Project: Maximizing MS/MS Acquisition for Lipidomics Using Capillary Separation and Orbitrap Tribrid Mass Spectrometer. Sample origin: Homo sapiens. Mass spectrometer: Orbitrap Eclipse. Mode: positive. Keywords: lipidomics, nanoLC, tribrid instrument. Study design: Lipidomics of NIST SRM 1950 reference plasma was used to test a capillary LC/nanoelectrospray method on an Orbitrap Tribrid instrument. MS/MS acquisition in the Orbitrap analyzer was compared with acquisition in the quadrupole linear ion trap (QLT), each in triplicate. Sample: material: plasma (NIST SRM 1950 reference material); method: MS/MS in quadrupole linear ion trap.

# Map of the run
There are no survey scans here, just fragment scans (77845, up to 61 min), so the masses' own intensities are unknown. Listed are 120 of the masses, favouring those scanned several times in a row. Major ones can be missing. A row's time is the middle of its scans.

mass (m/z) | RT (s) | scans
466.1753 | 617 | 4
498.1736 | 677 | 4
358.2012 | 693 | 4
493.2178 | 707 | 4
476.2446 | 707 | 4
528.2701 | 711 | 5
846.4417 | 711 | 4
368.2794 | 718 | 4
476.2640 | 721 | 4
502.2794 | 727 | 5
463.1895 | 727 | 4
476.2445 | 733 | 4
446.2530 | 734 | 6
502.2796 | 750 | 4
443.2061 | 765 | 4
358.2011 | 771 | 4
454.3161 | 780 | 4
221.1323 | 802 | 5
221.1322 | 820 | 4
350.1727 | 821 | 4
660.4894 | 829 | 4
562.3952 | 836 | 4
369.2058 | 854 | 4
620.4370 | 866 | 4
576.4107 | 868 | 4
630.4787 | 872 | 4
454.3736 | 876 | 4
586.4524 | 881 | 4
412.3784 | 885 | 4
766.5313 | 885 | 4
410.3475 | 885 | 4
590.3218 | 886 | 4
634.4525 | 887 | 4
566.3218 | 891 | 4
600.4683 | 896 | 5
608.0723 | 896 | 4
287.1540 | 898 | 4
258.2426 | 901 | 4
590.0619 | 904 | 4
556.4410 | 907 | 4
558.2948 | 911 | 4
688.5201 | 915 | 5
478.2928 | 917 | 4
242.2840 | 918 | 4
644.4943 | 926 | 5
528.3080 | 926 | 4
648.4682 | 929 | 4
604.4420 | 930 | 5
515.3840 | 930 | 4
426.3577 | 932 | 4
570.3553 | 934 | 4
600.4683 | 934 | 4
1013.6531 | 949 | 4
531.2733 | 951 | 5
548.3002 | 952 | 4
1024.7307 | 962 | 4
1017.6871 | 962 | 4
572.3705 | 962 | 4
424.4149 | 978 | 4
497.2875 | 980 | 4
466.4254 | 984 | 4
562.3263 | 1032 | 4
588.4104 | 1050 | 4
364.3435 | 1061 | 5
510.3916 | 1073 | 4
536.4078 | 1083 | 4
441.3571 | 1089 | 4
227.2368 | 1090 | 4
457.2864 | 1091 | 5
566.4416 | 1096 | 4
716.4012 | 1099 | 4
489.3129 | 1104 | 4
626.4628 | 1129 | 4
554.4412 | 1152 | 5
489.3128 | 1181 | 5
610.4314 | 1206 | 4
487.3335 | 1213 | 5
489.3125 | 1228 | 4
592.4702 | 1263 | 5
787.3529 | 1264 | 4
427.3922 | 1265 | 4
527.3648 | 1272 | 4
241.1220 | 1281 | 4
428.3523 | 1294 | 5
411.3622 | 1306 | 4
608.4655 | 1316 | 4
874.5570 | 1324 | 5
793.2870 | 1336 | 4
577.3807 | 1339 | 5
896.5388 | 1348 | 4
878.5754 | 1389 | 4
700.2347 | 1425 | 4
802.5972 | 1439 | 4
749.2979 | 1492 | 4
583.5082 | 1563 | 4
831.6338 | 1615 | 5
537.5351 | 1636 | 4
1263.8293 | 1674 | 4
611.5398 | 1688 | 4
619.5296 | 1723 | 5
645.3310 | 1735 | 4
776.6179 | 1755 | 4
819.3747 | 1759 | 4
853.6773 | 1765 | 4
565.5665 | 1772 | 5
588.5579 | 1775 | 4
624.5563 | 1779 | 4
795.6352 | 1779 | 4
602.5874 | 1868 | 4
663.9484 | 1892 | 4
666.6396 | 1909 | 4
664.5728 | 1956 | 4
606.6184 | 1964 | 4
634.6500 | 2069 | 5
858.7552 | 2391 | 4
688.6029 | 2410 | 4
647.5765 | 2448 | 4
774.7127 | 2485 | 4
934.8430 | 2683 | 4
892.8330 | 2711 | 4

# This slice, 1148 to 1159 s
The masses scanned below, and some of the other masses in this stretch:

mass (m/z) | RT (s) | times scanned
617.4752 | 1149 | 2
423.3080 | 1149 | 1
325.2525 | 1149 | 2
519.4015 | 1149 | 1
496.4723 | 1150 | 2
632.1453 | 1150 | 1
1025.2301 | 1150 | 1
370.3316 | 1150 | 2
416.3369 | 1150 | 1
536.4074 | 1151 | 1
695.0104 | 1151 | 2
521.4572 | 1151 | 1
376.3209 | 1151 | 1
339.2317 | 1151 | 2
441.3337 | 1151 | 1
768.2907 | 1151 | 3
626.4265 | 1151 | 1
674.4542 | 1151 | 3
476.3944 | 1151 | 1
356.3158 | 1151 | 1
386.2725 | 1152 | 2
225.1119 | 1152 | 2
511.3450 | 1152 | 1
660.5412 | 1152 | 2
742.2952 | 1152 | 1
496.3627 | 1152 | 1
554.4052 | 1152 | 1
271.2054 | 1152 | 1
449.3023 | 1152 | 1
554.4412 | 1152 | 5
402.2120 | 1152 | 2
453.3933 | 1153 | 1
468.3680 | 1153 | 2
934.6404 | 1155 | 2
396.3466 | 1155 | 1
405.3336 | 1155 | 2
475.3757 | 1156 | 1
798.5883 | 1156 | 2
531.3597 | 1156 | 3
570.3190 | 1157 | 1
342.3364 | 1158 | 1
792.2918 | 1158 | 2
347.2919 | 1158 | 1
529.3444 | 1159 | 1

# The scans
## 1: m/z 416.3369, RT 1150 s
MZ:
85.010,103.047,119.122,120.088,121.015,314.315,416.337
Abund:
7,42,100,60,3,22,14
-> Ion formula probably C23H46NO5+. A better scan would help confirm this. Much of the strong signal is not assigned to this ion.

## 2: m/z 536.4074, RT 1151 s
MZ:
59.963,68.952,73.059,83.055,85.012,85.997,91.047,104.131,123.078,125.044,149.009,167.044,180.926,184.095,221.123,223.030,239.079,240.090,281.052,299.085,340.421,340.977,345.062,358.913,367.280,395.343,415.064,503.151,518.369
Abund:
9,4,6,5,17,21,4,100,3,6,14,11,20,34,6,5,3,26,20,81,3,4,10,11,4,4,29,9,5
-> Composition C28H59NO6P+; not identified further. A better scan would help confirm this.

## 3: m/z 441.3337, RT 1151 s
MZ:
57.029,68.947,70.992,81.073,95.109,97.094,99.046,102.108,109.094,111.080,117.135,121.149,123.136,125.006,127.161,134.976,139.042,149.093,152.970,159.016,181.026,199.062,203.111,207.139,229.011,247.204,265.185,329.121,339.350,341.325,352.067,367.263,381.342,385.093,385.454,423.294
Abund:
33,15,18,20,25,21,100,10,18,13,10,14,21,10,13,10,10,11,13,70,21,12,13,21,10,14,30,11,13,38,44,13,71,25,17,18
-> No annotation.

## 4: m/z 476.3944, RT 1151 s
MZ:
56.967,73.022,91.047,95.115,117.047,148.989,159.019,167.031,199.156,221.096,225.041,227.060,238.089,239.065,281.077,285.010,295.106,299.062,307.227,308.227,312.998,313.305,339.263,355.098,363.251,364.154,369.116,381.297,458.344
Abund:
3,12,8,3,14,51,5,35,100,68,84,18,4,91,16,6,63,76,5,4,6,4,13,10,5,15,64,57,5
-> Ion formula probably C26H54NO6+. Much of the strong signal is not assigned to this ion.

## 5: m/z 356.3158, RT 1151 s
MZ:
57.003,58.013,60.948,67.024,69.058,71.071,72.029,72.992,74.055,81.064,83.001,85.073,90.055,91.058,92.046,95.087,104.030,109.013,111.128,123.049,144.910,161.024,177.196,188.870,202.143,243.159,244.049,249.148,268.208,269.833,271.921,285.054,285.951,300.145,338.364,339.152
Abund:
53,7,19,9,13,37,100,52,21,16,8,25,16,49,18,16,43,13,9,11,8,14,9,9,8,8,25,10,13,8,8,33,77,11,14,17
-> Ion formula probably C21H42NO3+.

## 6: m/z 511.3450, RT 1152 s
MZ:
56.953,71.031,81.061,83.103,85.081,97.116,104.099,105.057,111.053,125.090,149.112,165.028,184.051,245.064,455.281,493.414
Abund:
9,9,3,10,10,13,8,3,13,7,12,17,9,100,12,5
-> Composition C29H51O5S+; not identified further. A better scan would help confirm this.

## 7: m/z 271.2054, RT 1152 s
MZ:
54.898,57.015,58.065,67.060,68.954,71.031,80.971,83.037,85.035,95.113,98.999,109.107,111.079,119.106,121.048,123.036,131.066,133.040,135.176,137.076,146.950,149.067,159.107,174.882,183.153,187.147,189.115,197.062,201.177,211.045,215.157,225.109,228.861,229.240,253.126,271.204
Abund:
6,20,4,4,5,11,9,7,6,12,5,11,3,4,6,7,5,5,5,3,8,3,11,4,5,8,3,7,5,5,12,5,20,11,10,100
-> Unknown.

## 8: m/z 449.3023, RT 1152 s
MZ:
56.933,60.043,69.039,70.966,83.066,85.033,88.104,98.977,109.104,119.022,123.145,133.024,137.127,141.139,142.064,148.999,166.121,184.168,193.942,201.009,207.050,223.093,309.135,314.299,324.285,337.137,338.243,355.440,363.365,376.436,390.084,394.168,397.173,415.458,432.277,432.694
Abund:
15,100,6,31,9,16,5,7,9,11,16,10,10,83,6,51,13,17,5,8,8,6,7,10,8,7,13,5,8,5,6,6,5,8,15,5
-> Ion formula probably C23H46O6P+. A better scan would help confirm this. Much of the strong signal is not assigned to this ion.

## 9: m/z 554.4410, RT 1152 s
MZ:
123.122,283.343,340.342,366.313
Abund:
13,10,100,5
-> Composition C32H60NO6+; not identified further. A better scan would help confirm this.

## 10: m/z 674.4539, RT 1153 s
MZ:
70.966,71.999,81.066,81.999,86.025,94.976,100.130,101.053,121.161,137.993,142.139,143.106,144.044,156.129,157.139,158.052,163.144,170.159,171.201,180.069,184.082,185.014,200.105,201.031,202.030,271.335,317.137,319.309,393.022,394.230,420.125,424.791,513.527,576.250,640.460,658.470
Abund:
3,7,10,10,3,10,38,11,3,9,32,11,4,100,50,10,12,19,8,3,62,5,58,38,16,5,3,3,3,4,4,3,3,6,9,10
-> Unknown.

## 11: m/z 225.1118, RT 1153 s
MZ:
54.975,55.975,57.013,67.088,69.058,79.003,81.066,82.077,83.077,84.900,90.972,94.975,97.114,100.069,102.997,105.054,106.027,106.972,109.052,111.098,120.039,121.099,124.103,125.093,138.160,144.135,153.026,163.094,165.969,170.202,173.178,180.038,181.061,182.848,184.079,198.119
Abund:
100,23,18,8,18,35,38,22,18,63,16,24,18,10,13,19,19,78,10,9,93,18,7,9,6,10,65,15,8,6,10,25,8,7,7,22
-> Composition C12H17O4+; not identified further. A better scan would help confirm this. Much of the strong signal is not assigned to this ion.

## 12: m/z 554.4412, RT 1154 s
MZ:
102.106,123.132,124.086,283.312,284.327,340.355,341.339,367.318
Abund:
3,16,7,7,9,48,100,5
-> Composition C32H60NO6+; not identified further. A better scan would help confirm this.

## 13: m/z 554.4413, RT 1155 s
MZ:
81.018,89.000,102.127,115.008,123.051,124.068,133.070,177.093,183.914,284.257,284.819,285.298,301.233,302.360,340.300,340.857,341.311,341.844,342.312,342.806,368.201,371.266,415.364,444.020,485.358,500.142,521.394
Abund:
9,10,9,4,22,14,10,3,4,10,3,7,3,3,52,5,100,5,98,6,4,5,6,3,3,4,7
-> Composition C32H60NO6+; not identified further. A better scan would help confirm this.

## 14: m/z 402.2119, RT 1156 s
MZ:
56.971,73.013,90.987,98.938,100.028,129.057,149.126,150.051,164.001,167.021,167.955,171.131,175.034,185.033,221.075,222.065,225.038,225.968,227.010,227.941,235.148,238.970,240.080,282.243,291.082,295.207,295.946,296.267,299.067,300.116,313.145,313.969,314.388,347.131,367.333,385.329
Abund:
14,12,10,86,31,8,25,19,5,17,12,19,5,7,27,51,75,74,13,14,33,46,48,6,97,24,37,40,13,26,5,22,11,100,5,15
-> Ion formula probably C19H32NO8+. Much of the strong signal is not assigned to this ion.

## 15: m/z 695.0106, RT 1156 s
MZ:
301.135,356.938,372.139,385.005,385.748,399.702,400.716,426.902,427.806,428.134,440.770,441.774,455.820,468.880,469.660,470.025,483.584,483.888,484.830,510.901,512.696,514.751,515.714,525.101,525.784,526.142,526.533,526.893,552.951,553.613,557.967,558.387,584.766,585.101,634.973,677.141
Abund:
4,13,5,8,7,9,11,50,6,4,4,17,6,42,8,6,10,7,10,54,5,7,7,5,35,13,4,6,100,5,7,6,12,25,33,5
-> Likely inorganic or metal-containing ion. Estimated probability 0.65.

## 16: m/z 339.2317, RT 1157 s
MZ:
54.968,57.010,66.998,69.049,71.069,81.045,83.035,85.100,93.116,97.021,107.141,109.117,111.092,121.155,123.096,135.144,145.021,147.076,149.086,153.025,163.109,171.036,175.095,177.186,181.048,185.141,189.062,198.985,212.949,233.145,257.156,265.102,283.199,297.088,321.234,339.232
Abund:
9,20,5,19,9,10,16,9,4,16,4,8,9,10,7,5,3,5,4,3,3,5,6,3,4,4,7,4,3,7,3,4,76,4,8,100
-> Unassigned.

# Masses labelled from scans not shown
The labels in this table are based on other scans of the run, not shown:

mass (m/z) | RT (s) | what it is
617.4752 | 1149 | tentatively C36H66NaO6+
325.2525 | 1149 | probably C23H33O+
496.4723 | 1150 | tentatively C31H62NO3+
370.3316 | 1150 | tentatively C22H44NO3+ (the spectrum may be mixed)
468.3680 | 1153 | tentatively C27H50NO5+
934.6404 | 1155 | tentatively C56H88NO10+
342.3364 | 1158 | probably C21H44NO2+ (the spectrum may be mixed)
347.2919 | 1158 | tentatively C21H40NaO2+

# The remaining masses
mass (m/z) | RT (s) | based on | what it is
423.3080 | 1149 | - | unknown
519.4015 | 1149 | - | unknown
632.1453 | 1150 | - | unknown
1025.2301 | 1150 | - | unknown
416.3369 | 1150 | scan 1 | tentatively C23H46NO5+ (the spectrum may be mixed)
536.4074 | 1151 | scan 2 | probably C28H59NO6P+
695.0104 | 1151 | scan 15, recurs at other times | probably an inorganic or metal-containing ion (perhaps background, or a peak's tail)
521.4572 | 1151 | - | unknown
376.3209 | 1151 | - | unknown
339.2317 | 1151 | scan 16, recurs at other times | unknown (perhaps background, or a peak's tail)
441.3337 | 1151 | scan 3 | unknown
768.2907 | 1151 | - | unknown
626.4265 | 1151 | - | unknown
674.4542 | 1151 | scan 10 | unknown
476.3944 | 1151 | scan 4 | tentatively C26H54NO6+ (the spectrum may be mixed)
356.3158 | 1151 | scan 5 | tentatively C21H42NO3+
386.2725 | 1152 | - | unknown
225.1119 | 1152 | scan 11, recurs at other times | probably C12H17O4+ (the spectrum may be mixed) (perhaps background, or a peak's tail)
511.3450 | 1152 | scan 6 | probably C29H51O5S+
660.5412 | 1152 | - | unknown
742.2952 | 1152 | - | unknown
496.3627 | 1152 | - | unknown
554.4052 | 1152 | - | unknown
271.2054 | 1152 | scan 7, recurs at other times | unknown (perhaps background, or a peak's tail)
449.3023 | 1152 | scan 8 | tentatively C23H46O6P+ (the spectrum may be mixed)
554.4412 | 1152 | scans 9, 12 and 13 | probably C32H60NO6+
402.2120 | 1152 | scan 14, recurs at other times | tentatively C19H32NO8+ (the spectrum may be mixed) (perhaps background, or a peak's tail)
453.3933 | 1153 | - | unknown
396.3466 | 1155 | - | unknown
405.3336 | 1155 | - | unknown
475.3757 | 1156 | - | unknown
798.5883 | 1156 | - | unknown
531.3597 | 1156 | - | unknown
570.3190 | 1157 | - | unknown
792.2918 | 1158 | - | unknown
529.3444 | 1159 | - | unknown